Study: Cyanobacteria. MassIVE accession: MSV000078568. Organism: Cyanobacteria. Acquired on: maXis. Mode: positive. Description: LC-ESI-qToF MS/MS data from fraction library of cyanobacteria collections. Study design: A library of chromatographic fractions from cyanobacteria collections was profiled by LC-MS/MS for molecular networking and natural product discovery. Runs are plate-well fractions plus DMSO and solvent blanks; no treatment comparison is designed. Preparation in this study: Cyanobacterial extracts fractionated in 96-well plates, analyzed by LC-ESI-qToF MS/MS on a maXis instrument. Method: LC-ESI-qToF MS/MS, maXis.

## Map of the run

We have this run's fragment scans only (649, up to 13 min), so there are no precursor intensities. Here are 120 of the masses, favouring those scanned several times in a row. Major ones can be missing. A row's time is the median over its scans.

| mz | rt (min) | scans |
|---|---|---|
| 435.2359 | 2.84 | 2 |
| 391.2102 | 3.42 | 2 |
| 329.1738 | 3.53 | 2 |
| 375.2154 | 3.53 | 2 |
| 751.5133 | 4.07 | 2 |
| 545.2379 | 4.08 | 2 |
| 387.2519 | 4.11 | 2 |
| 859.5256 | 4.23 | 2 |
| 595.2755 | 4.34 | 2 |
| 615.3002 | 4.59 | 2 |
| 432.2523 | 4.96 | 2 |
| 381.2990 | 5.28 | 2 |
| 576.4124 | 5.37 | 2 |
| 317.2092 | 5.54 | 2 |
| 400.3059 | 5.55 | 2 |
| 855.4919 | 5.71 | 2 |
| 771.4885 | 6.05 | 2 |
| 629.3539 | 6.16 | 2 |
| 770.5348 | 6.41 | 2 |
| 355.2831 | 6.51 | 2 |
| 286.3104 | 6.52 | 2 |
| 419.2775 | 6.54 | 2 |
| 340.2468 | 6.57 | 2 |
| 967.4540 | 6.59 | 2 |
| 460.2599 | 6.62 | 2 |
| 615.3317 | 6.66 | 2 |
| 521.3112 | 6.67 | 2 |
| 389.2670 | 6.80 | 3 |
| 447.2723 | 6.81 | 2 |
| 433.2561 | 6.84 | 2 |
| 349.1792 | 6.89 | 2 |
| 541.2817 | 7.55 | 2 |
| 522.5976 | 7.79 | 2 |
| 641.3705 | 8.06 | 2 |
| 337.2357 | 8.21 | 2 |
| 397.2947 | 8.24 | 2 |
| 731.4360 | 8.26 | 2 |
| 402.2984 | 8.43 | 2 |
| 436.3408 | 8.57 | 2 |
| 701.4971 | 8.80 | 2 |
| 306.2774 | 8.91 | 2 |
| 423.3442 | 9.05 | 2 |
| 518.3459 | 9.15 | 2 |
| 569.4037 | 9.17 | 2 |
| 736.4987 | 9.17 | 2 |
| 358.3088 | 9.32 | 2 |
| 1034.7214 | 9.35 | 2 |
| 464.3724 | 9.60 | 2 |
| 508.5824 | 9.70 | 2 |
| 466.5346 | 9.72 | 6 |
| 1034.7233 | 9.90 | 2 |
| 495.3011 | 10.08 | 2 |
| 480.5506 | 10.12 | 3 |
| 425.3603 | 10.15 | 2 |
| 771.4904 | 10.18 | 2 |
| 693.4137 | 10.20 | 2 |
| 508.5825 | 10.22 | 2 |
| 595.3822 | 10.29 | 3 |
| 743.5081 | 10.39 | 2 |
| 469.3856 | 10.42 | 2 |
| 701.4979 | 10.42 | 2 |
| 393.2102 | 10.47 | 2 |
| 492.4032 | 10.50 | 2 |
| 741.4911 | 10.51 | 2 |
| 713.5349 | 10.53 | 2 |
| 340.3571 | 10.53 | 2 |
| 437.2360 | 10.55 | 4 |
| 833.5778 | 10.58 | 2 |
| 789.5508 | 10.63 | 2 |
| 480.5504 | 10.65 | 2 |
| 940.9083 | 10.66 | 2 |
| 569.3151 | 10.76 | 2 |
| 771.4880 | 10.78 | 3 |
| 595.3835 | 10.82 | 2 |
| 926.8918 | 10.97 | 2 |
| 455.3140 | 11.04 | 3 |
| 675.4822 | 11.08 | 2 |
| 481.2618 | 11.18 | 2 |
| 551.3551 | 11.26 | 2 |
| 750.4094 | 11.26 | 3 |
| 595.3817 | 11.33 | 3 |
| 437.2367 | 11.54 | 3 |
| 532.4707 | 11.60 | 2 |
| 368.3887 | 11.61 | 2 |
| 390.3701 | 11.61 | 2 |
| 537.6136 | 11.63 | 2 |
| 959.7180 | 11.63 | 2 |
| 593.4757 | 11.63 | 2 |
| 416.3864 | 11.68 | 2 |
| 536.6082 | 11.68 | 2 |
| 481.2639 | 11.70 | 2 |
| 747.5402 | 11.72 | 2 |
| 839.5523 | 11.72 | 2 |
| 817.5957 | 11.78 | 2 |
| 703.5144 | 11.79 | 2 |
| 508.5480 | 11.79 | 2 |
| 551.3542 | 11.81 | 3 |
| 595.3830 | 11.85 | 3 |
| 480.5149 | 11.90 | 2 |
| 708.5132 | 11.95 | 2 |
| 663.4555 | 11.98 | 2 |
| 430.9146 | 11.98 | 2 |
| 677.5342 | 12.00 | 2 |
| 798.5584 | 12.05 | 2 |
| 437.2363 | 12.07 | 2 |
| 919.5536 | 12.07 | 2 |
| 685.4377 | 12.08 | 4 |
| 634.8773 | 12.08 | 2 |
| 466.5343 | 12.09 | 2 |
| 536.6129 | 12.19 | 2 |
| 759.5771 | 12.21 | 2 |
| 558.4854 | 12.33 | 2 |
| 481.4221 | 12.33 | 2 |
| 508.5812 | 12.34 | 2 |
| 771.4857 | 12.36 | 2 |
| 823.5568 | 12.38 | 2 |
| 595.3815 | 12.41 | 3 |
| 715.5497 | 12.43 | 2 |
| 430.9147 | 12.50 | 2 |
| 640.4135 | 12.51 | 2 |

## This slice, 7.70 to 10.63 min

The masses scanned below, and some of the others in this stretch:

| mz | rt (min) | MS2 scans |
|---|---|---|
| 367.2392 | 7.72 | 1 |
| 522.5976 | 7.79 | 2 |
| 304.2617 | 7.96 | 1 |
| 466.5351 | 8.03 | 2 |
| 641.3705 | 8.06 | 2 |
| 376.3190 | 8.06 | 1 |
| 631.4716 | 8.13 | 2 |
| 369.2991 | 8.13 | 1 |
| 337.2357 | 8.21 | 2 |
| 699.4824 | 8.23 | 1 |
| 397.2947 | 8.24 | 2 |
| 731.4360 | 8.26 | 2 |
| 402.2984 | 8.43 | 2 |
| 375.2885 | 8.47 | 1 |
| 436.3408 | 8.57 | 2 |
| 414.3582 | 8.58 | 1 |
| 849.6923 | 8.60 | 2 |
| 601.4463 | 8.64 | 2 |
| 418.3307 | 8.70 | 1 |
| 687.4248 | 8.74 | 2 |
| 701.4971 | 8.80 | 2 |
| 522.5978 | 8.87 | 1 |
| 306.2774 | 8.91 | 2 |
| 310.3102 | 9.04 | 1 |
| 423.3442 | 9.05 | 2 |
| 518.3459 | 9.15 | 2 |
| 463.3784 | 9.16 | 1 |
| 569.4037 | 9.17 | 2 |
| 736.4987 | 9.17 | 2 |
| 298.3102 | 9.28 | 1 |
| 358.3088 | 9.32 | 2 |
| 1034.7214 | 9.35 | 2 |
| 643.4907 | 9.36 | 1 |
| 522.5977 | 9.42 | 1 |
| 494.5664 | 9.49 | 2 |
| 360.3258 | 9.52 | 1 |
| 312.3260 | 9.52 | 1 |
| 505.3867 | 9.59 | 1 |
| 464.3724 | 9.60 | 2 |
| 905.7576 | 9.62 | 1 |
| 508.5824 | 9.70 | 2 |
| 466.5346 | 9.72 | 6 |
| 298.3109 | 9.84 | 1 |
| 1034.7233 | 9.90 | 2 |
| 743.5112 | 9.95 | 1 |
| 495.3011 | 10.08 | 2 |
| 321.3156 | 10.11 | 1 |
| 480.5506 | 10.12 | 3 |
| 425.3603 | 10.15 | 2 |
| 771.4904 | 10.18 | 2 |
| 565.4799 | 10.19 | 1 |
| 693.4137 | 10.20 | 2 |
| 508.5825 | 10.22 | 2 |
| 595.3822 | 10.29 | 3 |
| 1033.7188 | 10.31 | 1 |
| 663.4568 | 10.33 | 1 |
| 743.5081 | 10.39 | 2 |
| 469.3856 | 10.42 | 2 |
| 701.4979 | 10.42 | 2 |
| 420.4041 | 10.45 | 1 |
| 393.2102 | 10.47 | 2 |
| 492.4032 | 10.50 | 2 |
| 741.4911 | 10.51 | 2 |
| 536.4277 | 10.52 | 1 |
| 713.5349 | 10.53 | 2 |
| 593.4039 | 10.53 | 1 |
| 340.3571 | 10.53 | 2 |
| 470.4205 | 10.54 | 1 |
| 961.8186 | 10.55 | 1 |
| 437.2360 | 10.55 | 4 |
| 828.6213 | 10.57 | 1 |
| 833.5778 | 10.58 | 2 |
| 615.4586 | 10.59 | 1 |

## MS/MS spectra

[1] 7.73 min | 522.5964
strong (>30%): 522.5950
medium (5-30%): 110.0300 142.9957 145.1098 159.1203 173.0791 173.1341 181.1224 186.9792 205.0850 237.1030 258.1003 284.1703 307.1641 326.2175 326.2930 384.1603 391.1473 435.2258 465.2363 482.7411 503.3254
Tentative composition C36H76N+. This scan alone may not settle the call.

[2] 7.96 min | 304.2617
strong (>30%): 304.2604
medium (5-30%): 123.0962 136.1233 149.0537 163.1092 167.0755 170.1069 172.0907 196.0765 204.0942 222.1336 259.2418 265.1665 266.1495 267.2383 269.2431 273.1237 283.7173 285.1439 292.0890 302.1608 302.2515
Tentative composition C18H35NNaO+. Another ion of the same compound would help confirm this.

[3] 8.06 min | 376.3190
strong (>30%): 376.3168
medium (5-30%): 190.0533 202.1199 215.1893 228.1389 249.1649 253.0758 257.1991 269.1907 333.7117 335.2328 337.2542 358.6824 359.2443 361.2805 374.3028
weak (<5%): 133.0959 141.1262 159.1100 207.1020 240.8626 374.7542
Tentative composition C24H42NO2+. This scan alone may not settle the call.

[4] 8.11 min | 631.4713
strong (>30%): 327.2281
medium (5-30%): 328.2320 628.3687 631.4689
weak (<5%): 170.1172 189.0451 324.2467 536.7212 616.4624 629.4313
Tentative composition C40H64NaO4+. This scan alone may not settle the call.

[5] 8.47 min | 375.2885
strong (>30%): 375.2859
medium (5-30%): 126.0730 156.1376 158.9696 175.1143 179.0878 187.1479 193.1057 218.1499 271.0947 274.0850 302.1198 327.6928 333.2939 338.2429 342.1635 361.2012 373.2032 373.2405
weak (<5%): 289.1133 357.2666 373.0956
Tentative composition C22H40NaO3+. Another ion of the same compound would help confirm this.

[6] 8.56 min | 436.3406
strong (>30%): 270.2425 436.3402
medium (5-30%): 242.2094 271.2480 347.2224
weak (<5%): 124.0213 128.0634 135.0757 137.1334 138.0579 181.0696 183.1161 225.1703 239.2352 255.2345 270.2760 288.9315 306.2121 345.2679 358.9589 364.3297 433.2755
Tentative composition C24H47NNaO4+. Another ion of the same compound would help confirm this.
Peak assignments:
m/z 137.1334 C10H17+
m/z 239.2352 C16H31O+
m/z 242.2094 C14H28NO2+
m/z 255.2345 C16H31O2+
m/z 270.2425 C16H32NO2+
m/z 270.2760 C17H36NO+
m/z 436.3402 C24H47NNaO4+ (precursor)

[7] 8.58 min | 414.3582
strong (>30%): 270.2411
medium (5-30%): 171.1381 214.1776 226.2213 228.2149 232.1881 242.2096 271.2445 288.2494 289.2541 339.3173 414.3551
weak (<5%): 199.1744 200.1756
Tentative composition C24H48NO4+.
Peak assignments:
m/z 171.1381 C10H19O2+
m/z 214.1776 C12H24NO2+
m/z 232.1881 C12H26NO3+
m/z 242.2096 C14H28NO2+
m/z 270.2411 C16H32NO2+
m/z 414.3551 C24H48NO4+ (precursor)

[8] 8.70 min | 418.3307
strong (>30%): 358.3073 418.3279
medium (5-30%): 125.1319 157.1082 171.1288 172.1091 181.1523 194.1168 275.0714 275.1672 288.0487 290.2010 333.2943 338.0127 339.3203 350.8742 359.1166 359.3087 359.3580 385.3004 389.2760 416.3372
Tentative composition C26H44NO3+.
Peak assignments:
m/z 125.1319 C9H17+
m/z 194.1168 C11H16NO2+
m/z 275.1672 C17H23O3+
m/z 358.3073 C24H40NO+ (loss of C2H4O2)
m/z 418.3279 C26H44NO3+ (precursor)

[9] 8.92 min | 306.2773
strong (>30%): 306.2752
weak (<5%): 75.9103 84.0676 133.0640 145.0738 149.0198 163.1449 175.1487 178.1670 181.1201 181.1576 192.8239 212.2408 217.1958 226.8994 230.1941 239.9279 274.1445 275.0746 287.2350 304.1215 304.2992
Tentative composition C18H37NNaO+. Another ion of the same compound would help confirm this.

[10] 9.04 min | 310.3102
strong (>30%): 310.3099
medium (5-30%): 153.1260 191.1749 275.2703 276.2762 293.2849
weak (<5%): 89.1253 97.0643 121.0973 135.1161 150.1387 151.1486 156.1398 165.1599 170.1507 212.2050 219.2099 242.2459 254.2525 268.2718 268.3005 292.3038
Tentative composition C20H40NO+.

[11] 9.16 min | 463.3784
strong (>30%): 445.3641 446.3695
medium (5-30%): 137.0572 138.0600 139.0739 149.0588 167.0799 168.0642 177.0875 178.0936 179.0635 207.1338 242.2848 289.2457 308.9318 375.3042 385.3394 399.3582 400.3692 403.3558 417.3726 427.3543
Tentative composition C29H51O4+.

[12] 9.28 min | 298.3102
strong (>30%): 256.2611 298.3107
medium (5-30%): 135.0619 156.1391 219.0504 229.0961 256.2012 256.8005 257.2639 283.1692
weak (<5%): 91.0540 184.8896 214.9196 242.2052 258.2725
Likely formula C19H39NO ([M+H]+, ion C19H40NO+). This scan alone may not settle the call.
Peak assignments:
m/z 156.1391 C9H18NO+
m/z 256.2611 C16H34NO+ (loss of C3H6)
m/z 298.3107 C19H40NO+ (precursor)

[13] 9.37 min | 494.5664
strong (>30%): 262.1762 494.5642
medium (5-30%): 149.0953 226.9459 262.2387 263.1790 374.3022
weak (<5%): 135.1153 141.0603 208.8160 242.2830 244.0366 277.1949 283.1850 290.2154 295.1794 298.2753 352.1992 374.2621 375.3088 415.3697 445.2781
Tentative composition C34H72N+. This scan alone may not settle the call.

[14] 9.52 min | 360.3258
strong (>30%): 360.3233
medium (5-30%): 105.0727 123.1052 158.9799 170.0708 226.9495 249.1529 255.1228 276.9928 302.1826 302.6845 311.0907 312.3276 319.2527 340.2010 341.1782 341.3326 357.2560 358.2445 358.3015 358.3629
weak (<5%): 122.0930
Tentative composition C24H42NO+. This scan alone may not settle the call.

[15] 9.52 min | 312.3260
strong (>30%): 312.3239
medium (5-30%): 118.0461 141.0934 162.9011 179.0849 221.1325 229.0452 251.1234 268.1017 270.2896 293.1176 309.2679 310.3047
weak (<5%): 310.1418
Tentative composition C20H42NO+. This scan alone may not settle the call.

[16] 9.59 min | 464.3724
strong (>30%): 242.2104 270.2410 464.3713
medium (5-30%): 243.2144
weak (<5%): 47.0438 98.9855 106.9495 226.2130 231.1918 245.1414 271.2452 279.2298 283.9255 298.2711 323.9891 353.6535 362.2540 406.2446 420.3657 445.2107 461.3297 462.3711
Likely formula C26H51NO4 ([M+Na]+, ion C26H51NNaO4+). Another ion of the same compound would help confirm this.
Peak assignments:
m/z 242.2104 C14H28NO2+
m/z 270.2410 C16H32NO2+
m/z 298.2711 C18H36NO2+
m/z 464.3713 C26H51NNaO4+ (precursor)

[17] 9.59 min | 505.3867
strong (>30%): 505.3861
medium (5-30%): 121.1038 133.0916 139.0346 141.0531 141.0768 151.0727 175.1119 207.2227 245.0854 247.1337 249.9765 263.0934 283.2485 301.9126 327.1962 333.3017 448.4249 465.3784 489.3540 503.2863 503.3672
Tentative composition C31H53O5+. This scan alone may not settle the call.

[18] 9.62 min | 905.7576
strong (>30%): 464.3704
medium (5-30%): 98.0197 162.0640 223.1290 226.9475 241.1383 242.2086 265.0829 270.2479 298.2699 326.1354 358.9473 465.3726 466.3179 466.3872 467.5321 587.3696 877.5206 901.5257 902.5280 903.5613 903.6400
Comes out with scan 16, and the two masses fit one molecule, C26H51NO4, as [M+Na]+ there and [2M+Na]+ here. That would make the ion C52H102N2NaO8+.
Peak assignments:
m/z 98.0197 C2H5NNaO2+
m/z 242.2086 C14H28NO2+
m/z 467.5321 C31H67N2+

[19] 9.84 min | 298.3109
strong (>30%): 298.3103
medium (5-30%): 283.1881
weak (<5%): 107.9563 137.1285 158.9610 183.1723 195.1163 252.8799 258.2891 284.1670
Tentative composition C19H40NO+.

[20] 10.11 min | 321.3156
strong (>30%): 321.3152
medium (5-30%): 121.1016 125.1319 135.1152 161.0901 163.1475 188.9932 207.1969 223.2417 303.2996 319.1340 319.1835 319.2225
Tentative composition C22H41O+. Another ion of the same compound would help confirm this.

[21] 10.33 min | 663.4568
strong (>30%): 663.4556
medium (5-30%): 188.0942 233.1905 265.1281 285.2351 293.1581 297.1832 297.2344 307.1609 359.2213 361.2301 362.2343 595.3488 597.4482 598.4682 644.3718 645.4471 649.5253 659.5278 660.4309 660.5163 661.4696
Tentative composition C42H64O4P+. This scan alone may not settle the call.

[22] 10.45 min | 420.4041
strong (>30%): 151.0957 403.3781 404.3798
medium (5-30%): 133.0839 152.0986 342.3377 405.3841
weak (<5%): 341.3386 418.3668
Likely formula C24H50O4 ([M+NH4]+, ion C24H54NO4+).
Ranked candidates for C24H50O4 [M+NH4]+:
2-[2-(2-octadecoxyethoxy)ethoxy]ethanol, CCCCCCCCCCCCCCCCCCOCCOCCOCCO: 50%
CC(C)CCCCCCCCCCCCCCCOCCOCCOCCO (in silico): 3%
other: 47%
Peak assignments:
m/z 151.0957 C6H15O4+
m/z 341.3386 C22H45O2+
m/z 342.3377 C21H44NO2+
m/z 403.3781 C24H51O4+ (loss of NH3)

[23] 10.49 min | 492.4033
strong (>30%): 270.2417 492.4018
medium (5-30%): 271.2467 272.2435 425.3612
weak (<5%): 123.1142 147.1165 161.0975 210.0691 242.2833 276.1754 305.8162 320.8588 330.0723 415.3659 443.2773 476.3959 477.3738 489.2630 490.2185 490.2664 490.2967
Likely formula C28H55NO4 ([M+Na]+, ion C28H55NNaO4+). Likely class: Fatty Acyls. Another ion of the same compound would help confirm this.
Peak assignments:
m/z 147.1165 C11H15+
m/z 161.0975 C11H13O+
m/z 242.2833 C16H36N+
m/z 270.2417 C16H32NO2+
m/z 492.4018 C28H55NNaO4+ (precursor)

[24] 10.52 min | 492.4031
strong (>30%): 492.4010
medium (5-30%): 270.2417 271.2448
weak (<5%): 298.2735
[M+Na]+ of C28H55NO4; a weak lead is 2-[dodecanoyl(2-hydroxyethyl)amino]ethyl dodecanoate, CCCCCCCCCCCC(=O)OCCN(CCO)C(=O)CCCCCCCCCCC or something close to it.
Peak assignments:
m/z 270.2417 C16H32NO2+
m/z 298.2735 C18H36NO2+
m/z 492.4010 C28H55NNaO4+ (precursor)

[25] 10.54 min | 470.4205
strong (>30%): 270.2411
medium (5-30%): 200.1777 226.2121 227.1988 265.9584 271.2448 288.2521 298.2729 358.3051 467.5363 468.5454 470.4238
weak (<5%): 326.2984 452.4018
Comes out with scan 24, and the two masses fit one molecule, C28H55NO4, as [M+Na]+ there and [M+H]+ here. So this ion is probably C28H56NO4+.
Peak assignments:
m/z 227.1988 C14H27O2+
m/z 270.2411 C16H32NO2+
m/z 288.2521 C16H34NO3+
m/z 298.2729 C18H36NO2+
m/z 470.4238 C28H56NO4+ (precursor)

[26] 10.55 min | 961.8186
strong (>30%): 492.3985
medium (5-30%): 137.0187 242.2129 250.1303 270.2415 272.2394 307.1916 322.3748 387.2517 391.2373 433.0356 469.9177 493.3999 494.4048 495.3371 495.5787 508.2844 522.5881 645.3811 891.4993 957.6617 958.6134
Elutes with scan 24, and together they fit one molecule, C28H55NO4, as [M+Na]+ there and [2M+Na]+ here. That would make the ion C56H110N2NaO8+.
Peak assignments:
m/z 137.0187 C2H5N2O5+
m/z 242.2129 C14H28NO2+
m/z 250.1303 C10H20NO6+
m/z 270.2415 C16H32NO2+
m/z 272.2394 C19H30N+
m/z 307.1916 C18H27O4+
m/z 492.3985 C28H55NNaO4+

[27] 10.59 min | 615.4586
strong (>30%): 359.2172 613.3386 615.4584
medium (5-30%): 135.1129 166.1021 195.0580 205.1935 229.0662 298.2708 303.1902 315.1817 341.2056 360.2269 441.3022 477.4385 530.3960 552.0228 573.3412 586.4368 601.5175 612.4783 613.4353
Tentative composition C36H64NaO6+.

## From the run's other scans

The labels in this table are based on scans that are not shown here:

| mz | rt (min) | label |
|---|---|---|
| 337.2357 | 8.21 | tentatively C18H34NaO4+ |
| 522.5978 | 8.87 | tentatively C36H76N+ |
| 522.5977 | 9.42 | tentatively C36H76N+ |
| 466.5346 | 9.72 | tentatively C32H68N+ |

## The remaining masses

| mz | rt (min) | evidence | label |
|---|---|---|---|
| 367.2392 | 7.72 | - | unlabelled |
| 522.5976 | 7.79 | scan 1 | tentatively C36H76N+ |
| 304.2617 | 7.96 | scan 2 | tentatively C18H35NNaO+ |
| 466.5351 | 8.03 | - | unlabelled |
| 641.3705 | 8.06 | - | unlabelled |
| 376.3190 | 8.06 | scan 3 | tentatively C24H42NO2+ |
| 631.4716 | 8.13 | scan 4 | tentatively C40H64NaO4+ |
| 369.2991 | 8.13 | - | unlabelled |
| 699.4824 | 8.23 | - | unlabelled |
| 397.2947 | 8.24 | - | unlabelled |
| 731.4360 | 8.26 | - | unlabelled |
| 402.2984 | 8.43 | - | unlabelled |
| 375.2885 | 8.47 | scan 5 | tentatively C22H40NaO3+ |
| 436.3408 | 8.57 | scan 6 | tentatively C24H47NNaO4+ |
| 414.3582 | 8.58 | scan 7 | tentatively C24H48NO4+ |
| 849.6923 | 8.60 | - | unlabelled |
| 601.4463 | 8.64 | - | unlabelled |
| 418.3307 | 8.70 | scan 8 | tentatively C26H44NO3+ |
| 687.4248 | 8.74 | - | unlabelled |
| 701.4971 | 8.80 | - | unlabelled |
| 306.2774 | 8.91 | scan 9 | tentatively C18H37NNaO+ |
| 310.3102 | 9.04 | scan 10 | tentatively C20H40NO+ |
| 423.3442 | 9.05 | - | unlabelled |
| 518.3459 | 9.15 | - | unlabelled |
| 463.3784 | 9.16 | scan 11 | tentatively C29H51O4+ |
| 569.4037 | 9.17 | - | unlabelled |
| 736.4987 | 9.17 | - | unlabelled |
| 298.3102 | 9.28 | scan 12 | probably C19H39NO [M+H]+ |
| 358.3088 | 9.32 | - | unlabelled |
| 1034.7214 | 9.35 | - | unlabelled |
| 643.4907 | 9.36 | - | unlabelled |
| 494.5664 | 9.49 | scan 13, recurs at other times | tentatively C34H72N+ (perhaps background, or a peak's tail) |
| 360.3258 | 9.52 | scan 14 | tentatively C24H42NO+ |
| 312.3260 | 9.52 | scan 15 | tentatively C20H42NO+ |
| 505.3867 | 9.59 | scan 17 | tentatively C31H53O5+ |
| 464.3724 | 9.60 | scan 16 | probably C26H51NO4 [M+Na]+ |
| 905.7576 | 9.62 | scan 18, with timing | probably [2M+Na]+ of the molecule that gives 464.3724 (C26H51NO4) |
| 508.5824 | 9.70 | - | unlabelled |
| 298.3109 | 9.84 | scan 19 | tentatively C19H40NO+ |
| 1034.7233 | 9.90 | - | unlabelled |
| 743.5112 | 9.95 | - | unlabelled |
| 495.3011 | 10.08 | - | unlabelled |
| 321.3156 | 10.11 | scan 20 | tentatively C22H41O+ |
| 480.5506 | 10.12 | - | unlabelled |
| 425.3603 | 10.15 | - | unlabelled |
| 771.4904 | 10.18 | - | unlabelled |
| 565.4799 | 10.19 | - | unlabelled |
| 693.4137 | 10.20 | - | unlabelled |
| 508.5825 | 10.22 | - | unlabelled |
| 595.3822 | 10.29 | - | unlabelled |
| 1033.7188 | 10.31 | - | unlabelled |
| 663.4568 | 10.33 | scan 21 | tentatively C42H64O4P+ |
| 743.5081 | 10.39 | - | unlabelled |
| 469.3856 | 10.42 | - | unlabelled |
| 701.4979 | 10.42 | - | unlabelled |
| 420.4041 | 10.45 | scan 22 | probably C24H50O4 [M+NH4]+ |
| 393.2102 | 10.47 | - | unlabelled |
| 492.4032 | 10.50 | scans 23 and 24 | tentatively 2-[dodecanoyl(2-hydroxyethyl)amino]ethyl dodecanoate or an isomer, C28H55NO4 [M+Na]+, usually a lab contaminant |
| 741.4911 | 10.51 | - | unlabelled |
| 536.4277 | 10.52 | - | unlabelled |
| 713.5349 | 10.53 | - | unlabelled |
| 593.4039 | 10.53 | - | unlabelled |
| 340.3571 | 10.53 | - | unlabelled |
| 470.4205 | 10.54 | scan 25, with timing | probably [M+H]+ of the molecule that gives 492.4032 (C28H55NO4), usually a lab contaminant |
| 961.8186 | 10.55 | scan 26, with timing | probably [2M+Na]+ of the molecule that gives 492.4032 (C28H55NO4), usually a lab contaminant |
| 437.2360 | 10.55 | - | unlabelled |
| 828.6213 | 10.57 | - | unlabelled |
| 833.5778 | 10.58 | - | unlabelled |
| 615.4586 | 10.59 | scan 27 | tentatively C36H64NaO6+ |

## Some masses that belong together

- At 9.60 min, 2 masses probably come from one molecule, C26H51NO4: 464.3724 [M+Na]+ and 905.7576 [2M+Na]+.
- At 10.50 min, 3 masses probably come from one molecule, tentatively 2-[dodecanoyl(2-hydroxyethyl)amino]ethyl dodecanoate or an isomer (C28H55NO4), usually a lab contaminant: 492.4032 [M+Na]+, 470.4205 [M+H]+ and 961.8186 [2M+Na]+.